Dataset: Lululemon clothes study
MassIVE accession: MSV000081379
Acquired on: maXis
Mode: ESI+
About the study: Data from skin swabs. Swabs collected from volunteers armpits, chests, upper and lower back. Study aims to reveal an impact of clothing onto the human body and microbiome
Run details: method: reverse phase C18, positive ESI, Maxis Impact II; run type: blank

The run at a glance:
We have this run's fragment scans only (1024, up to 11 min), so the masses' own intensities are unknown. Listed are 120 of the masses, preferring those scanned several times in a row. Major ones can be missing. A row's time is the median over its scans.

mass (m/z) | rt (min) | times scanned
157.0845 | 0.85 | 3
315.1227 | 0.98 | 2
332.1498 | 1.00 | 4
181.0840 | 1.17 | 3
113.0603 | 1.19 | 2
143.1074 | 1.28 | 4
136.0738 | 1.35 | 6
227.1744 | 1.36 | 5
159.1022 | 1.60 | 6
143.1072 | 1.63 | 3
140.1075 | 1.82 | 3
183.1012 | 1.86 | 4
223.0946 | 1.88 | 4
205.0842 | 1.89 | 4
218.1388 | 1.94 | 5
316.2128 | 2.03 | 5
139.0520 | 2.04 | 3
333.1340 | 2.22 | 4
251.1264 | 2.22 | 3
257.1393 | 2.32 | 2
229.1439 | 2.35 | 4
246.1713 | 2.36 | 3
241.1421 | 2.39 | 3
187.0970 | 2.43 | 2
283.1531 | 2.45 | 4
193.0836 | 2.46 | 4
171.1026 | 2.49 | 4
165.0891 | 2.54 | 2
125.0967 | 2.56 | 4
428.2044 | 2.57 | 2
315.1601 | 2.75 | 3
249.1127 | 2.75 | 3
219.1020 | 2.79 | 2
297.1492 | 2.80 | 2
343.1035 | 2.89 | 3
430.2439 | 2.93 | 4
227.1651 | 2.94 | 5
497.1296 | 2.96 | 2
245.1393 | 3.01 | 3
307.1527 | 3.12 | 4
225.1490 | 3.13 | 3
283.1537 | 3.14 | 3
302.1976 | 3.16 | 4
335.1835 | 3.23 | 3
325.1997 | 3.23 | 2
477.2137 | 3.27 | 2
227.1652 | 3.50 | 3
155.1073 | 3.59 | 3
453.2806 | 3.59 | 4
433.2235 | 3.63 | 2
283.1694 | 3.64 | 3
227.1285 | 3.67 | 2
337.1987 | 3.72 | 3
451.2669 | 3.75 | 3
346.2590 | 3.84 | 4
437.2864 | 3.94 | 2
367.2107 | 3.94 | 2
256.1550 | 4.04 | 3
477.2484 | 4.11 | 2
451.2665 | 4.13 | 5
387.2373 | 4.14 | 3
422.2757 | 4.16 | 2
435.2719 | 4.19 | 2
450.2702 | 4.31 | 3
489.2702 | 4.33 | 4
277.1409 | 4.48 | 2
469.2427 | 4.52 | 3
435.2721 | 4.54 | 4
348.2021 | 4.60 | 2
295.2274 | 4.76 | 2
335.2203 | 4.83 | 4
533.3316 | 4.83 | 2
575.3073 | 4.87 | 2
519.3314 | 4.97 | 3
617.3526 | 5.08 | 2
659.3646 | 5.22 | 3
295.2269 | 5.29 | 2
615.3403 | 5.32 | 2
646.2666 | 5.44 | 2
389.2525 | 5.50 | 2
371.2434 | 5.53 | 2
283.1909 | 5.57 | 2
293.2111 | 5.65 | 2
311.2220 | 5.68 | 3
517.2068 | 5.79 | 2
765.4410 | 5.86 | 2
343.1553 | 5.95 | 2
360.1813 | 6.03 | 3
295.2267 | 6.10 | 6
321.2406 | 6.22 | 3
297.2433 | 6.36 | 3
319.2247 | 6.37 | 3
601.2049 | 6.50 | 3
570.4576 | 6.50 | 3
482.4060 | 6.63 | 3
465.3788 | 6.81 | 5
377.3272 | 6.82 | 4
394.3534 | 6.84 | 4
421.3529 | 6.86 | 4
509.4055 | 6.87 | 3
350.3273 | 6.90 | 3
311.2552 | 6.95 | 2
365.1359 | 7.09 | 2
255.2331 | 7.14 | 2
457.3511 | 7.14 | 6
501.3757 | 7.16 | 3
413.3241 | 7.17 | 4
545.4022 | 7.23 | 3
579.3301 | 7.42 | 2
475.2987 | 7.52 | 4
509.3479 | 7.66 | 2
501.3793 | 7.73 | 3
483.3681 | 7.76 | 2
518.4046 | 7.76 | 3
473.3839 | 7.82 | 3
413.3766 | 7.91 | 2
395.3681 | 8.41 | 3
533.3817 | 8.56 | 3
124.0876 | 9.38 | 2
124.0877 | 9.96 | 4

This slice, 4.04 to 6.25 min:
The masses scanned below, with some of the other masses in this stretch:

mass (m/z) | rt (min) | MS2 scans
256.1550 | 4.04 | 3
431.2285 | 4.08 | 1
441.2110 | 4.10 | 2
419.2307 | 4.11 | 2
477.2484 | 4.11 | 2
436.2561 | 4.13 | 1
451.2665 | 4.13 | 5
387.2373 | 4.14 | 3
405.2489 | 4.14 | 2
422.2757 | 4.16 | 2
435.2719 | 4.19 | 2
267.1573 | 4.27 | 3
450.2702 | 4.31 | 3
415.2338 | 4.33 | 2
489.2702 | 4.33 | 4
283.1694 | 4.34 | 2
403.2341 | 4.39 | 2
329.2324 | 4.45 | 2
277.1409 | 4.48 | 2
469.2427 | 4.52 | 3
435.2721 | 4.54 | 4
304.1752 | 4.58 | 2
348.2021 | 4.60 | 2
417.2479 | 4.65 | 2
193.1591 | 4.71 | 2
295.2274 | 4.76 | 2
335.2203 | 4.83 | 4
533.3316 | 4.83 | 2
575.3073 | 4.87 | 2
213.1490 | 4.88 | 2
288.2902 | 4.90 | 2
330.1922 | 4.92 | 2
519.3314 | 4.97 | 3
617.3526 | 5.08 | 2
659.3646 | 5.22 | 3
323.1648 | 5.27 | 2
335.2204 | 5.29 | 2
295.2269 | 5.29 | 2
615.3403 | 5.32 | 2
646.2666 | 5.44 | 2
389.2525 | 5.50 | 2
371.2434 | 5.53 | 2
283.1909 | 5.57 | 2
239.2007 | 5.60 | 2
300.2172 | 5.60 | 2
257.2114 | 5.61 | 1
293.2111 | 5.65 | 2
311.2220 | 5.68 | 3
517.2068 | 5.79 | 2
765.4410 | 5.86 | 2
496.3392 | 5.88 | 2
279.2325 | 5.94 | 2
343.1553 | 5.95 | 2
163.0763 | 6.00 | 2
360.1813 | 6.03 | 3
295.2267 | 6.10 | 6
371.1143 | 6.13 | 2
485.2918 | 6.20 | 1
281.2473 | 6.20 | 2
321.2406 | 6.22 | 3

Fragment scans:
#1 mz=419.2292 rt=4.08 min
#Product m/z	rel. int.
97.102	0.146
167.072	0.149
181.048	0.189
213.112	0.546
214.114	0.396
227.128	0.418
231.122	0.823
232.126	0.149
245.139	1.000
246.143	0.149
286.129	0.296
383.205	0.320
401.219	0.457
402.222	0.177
Ion formula probably C20H35O9+.
Assigned peaks: m/z 97.102 C7H13+; m/z 181.048 C9H9O4+; m/z 213.112 C11H17O4+; m/z 227.128 C12H19O4+; m/z 231.122 C11H19O5+; m/z 245.139 C12H21O5+; m/z 383.205 C20H31O7+ (loss of 2 H2O); m/z 401.219 C20H33O8+ (loss of H2O)

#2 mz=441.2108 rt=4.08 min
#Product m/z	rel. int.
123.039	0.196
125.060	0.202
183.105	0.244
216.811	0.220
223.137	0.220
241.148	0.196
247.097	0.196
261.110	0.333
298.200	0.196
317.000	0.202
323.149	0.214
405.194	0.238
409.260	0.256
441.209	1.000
Ion formula probably C20H34NaO9+. This ion alone may not settle the call.

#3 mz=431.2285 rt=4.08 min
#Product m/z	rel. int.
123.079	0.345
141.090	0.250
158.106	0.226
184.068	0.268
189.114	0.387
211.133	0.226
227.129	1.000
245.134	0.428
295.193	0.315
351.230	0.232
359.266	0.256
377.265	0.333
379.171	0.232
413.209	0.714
Ion formula probably C21H35O9+. A better scan would help confirm this. Some main peaks are unassigned, so the spectrum may be mixed.

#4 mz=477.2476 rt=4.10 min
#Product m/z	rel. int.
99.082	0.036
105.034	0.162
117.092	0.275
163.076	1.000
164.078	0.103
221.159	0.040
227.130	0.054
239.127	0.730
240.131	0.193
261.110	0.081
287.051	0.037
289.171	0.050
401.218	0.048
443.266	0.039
Composition C26H37O8+; not identified further. Class: Benzene and substituted derivatives.
Assigned peaks: m/z 105.034 C7H5O+; m/z 117.092 C6H13O2+; m/z 163.076 C10H11O2+; m/z 227.130 C12H19O4+; m/z 239.127 C13H19O4+; m/z 261.110 C15H17O4+; m/z 401.218 C20H33O8+ (loss of C6H4)

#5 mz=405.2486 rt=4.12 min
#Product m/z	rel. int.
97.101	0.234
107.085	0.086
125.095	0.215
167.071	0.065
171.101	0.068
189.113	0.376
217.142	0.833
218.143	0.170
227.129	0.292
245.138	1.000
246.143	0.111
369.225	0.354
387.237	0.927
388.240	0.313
Ion formula probably C20H37O8+.
Assigned peaks: m/z 97.101 C7H13+; m/z 107.085 C8H11+; m/z 125.095 C8H13O+; m/z 167.071 C9H11O3+; m/z 171.101 C9H15O3+; m/z 189.113 C9H17O4+; m/z 217.142 C11H21O4+; m/z 227.129 C12H19O4+; m/z 245.138 C12H21O5+; m/z 369.225 C20H33O6+ (loss of 2 H2O); m/z 387.237 C20H35O7+ (loss of H2O)

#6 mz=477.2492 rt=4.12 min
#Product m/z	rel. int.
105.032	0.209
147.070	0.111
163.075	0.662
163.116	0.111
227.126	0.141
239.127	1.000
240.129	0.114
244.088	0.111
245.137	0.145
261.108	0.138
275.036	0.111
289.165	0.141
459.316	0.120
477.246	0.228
Ion C26H37O8+, likely [2M+H]+ of C13H18O4; structure open. Class: Benzene and substituted derivatives. This ion alone may not settle the call.
Assigned peaks: m/z 105.032 C7H5O+; m/z 163.075 C10H11O2+; m/z 227.126 C12H19O4+; m/z 239.127 C13H19O4+; m/z 245.137 C12H21O5+; m/z 289.165 C14H25O6+; m/z 477.246 C26H37O8+ precursor

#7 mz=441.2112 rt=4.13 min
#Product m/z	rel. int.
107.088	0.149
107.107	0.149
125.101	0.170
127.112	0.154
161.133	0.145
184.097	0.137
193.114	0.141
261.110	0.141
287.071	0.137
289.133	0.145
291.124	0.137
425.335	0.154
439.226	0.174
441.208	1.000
Ion formula probably C20H34NaO9+. This ion alone may not settle the call.

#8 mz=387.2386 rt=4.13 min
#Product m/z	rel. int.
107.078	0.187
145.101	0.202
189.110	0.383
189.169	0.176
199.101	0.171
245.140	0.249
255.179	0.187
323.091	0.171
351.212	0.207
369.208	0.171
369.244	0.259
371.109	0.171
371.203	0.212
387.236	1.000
Composition C20H35O7+; not identified further. This ion alone may not settle the call. Some main peaks are unassigned, so the spectrum may be mixed.

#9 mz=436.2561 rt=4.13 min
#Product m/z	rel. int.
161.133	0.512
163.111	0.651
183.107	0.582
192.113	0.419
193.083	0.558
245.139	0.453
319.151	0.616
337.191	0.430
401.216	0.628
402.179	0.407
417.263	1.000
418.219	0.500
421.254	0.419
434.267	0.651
Ion formula probably C20H38NO9+. A better scan would help confirm this.

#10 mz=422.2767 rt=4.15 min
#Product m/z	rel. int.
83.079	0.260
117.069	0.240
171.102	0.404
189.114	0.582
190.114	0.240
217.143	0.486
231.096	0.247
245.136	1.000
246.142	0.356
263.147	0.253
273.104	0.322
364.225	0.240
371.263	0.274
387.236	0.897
Composition C20H40NO8+; not identified further. A better scan would help confirm this.

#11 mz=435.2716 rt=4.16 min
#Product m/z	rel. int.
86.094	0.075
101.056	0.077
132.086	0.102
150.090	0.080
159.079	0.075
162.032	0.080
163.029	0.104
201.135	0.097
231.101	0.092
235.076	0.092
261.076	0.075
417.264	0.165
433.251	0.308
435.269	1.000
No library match. Formula: undetermined. Mass differences fit H2O to 417.264.

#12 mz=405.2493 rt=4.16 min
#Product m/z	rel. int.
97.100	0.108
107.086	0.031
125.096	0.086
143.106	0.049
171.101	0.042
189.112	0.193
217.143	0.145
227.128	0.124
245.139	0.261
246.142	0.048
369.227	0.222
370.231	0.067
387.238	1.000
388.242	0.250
Ion formula probably C20H37O8+.
Assigned peaks: m/z 97.100 C7H13+; m/z 125.096 C8H13O+; m/z 143.106 C8H15O2+; m/z 171.101 C9H15O3+; m/z 189.112 C9H17O4+; m/z 217.143 C11H21O4+; m/z 227.128 C12H19O4+; m/z 245.139 C12H21O5+; m/z 369.227 C20H33O6+ (loss of 2 H2O); m/z 387.238 C20H35O7+ (loss of H2O)

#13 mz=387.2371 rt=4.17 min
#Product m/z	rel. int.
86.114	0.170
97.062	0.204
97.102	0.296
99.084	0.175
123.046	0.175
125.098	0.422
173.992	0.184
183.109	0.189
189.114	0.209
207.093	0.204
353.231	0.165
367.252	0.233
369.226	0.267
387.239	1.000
Composition C20H35O7+; not identified further. This ion alone may not settle the call. Some main peaks are unassigned, so the spectrum may be mixed.

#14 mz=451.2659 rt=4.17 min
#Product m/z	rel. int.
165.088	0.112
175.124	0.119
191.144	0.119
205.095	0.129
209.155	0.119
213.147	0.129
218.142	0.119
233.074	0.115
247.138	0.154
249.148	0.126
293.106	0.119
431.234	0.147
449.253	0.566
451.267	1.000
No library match. Formula: undetermined.

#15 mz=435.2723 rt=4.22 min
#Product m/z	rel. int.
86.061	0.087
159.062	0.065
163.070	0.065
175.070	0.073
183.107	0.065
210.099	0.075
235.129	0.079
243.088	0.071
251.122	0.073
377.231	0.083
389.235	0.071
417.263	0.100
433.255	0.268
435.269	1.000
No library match. Formula: undetermined. Mass differences fit H2O to 417.263. Low-mass fragments fit 86.061 C4H8NO+.

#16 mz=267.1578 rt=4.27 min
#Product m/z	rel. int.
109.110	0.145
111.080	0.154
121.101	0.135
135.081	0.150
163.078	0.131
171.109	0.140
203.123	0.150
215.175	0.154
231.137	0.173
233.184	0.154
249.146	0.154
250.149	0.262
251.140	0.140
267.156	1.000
Ion formula probably C15H23O4+.

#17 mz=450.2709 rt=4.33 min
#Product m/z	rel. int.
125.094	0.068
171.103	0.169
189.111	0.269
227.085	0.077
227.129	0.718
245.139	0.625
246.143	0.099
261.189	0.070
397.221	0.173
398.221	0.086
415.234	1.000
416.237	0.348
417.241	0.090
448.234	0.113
Ion formula probably C21H40NO9+.
Assigned peaks: m/z 171.103 C9H15O3+; m/z 189.111 C9H17O4+; m/z 227.085 C18H11+; m/z 227.129 C12H19O4+; m/z 245.139 C12H21O5+; m/z 397.221 C21H33O7+ (loss of 2 H2O + NH3); m/z 415.234 C21H35O8+ (loss of H2O + NH3)

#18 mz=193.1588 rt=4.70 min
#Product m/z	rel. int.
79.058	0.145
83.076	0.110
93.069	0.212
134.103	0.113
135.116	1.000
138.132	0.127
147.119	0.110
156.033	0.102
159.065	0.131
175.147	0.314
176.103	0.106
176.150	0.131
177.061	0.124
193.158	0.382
Composition C13H21O+; not identified further.
Assigned peaks: m/z 93.069 C7H9+; m/z 135.116 C10H15+ (loss of C3H6O); m/z 175.147 C13H19+ (loss of H2O); m/z 193.158 C13H21O+ precursor
Structure candidates for C13H20O [M+H]+, most likely first: beta-ionone, CC(=O)C=CC1=C(C)CCCC1(C)C 0.16; Ionone, CC(=O)C=CC1C(C)=CCCC1(C)C 0.12; gamma-ionone, C=C1CCCC(C)(C)C1C=CC(C)=O 0.07; 4-(2,4,6-trimethylcyclohex-3-en-1-yl)but-3-en-2-one, CC(=O)C=CC1C(C)C=C(C)CC1C 0.03; something else 0.62

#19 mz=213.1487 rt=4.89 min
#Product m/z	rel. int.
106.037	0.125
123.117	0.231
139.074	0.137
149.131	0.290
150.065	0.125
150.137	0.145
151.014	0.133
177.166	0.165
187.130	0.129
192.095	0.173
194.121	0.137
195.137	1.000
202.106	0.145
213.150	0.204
Ion C12H21O3+, likely [M+H]+ of C12H20O3; structure open.
Assigned peaks: m/z 123.117 C9H15+ (loss of C3H6O3); m/z 139.074 C8H11O2+ (loss of C4H10O); m/z 149.131 C11H17+ (loss of CH2O2 + H2O); m/z 195.137 C12H19O2+ (loss of H2O); m/z 213.150 C12H21O3+ precursor

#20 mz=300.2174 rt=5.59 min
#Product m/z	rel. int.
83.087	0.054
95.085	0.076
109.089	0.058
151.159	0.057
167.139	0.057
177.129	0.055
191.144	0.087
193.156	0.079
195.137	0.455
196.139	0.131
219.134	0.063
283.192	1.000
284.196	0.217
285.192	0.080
Ion C16H30NO4+, likely [M+NH4]+ of C16H26O4; structure open.
Assigned peaks: m/z 83.087 C6H11+; m/z 95.085 C7H11+; m/z 191.144 C13H19O+; m/z 195.137 C12H19O2+; m/z 283.192 C16H27O4+ (loss of NH3)

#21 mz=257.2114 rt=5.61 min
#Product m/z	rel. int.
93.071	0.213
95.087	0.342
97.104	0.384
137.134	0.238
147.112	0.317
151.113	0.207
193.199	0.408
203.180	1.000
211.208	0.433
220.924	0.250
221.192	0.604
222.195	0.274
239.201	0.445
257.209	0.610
Composition C15H29O3+; not identified further.
Assigned peaks: m/z 93.071 C7H9+; m/z 95.087 C7H11+; m/z 137.134 C10H17+; m/z 203.180 C15H23+ (loss of 3 H2O); m/z 221.192 C15H25O+ (loss of 2 H2O); m/z 239.201 C15H27O2+ (loss of H2O); m/z 257.209 C15H29O3+ precursor

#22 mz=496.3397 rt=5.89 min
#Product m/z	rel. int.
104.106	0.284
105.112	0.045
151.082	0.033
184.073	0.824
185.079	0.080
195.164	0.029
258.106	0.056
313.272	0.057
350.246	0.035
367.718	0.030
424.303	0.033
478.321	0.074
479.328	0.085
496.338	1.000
Lipid: LPC 16:0 (C24H50NO7P, [M+H]+). Branching and the place of the chain on the backbone are not determined.
Assigned peaks: m/z 104.106 C5H14NO+; m/z 184.073 C5H15NO4P+; m/z 185.079 C9H13O4+; m/z 313.272 C19H37O3+; m/z 350.246 C17H37NO4P+; m/z 496.338 C24H51NO7P+ precursor

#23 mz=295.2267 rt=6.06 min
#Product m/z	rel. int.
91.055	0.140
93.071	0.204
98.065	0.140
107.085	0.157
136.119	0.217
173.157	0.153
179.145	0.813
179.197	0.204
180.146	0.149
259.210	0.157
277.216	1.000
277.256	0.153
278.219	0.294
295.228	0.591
Composition C18H31O3+; not identified further.
Assigned peaks: m/z 91.055 C7H7+; m/z 93.071 C7H9+; m/z 107.085 C8H11+; m/z 179.145 C12H19O+; m/z 277.216 C18H29O2+ (loss of H2O); m/z 295.228 C18H31O3+ precursor

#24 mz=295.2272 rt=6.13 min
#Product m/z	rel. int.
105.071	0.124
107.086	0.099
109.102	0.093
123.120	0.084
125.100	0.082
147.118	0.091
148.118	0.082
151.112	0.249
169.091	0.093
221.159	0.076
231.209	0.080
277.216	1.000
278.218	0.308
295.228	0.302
Composition C18H31O3+; not identified further.
Assigned peaks: m/z 105.071 C8H9+; m/z 107.086 C8H11+; m/z 109.102 C8H13+; m/z 147.118 C11H15+; m/z 151.112 C10H15O+; m/z 231.209 C17H27+ (loss of CH2O2 + H2O); m/z 277.216 C18H29O2+ (loss of H2O); m/z 295.228 C18H31O3+ precursor

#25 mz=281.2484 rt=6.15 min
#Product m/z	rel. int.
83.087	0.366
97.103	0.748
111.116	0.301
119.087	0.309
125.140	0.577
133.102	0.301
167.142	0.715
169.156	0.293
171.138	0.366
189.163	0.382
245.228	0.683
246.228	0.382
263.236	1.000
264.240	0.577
Composition C18H33O2+; not identified further.
Assigned peaks: m/z 83.087 C6H11+; m/z 97.103 C7H13+; m/z 111.116 C8H15+; m/z 119.087 C9H11+; m/z 133.102 C10H13+; m/z 167.142 C11H19O+; m/z 171.138 C10H19O2+; m/z 245.228 C18H29+ (loss of 2 H2O); m/z 263.236 C18H31O+ (loss of H2O)

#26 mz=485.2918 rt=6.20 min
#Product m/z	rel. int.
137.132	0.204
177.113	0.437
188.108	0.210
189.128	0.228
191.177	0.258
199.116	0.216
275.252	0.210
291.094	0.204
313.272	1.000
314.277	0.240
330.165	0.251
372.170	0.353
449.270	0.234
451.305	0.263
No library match. Formula: undetermined. Mass differences fit H2S to 451.305, 2 H2O to 449.270.

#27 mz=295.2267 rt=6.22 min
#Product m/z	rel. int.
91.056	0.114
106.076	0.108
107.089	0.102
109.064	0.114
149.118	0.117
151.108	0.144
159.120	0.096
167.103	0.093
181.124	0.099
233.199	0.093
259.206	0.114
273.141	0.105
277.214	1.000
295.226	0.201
Composition C18H31O3+; not identified further.
Assigned peaks: m/z 109.064 C7H9O+; m/z 149.118 C7H17O3+; m/z 181.124 C11H17O2+; m/z 259.206 C18H27O+ (loss of 2 H2O); m/z 277.214 C18H29O2+ (loss of H2O); m/z 295.226 C18H31O3+ precursor

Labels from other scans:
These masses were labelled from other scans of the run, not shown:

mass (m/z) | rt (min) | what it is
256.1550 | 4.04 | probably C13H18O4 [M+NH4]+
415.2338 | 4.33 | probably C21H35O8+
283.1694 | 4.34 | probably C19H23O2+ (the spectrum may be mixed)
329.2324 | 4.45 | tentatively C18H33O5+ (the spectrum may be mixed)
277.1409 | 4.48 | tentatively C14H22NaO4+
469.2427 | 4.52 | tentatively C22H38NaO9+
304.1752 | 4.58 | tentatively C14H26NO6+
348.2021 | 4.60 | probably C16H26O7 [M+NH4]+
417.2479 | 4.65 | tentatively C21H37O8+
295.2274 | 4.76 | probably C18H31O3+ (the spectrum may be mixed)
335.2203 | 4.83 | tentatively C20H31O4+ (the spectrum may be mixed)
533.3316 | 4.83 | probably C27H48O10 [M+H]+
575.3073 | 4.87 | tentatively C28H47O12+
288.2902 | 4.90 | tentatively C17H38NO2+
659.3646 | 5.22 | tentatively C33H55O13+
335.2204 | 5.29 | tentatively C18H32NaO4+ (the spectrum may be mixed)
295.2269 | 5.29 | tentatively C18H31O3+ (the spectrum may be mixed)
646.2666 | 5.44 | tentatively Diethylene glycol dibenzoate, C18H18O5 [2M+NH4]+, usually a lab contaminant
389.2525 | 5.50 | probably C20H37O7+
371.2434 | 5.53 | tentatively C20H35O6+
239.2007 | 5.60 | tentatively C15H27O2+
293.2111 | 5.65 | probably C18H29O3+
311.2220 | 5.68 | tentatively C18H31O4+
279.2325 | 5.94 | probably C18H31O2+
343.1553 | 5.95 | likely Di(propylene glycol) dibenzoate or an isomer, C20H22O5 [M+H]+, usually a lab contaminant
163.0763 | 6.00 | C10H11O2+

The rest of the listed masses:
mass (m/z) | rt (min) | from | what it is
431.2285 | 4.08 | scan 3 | tentatively C21H35O9+ (the spectrum may be mixed)
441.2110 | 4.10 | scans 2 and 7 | tentatively C20H34NaO9+
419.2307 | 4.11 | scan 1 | tentatively C20H35O9+
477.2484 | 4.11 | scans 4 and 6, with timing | probably [2M+H]+ of the molecule that gives 256.1550 (C13H18O4)
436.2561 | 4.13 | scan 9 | tentatively C20H38NO9+
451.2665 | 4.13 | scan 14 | not assigned
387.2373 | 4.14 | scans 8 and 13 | probably C20H35O7+ (the spectrum may be mixed)
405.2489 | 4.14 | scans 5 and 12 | tentatively C20H37O8+
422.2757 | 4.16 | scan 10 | probably C20H40NO8+
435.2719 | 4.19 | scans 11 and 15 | not assigned
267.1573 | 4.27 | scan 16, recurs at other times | tentatively C15H23O4+ (perhaps background, or a peak's tail)
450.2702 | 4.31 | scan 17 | tentatively C21H40NO9+
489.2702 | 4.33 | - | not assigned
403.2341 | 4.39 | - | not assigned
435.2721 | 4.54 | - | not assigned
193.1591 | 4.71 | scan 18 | C13H21O+
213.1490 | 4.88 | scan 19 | probably C12H20O3 [M+H]+
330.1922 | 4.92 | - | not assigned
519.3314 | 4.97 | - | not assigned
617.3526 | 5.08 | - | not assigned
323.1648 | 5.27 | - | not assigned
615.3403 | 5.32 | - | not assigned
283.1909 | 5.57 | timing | probably [M+H]+ of the molecule that gives 300.2172 (C16H26O4)
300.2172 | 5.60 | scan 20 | probably C16H26O4 [M+NH4]+
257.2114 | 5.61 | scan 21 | C15H29O3+
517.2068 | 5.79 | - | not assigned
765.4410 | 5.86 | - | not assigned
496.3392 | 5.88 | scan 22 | LPC 16:0, C24H50NO7P [M+H]+
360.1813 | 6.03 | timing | probably [M+NH4]+ of the molecule that gives 343.1553 (likely Di(propylene glycol) dibenzoate or an isomer), usually a lab contaminant
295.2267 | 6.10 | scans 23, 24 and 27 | C18H31O3+
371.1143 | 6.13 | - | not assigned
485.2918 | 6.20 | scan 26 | not assigned
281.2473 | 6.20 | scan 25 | C18H33O2+
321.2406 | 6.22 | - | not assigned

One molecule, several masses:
- At 4.04 min, 2 masses probably come from one molecule, C13H18O4: 256.1550 [M+NH4]+ and 477.2484 [2M+H]+.
- At 5.60 min, 2 masses probably come from one molecule, C16H26O4: 300.2172 [M+NH4]+ and 283.1909 [M+H]+.
- At 5.95 min, 2 masses probably come from one molecule, likely Di(propylene glycol) dibenzoate or an isomer (C20H22O5), usually a lab contaminant: 343.1553 [M+H]+ and 360.1813 [M+NH4]+.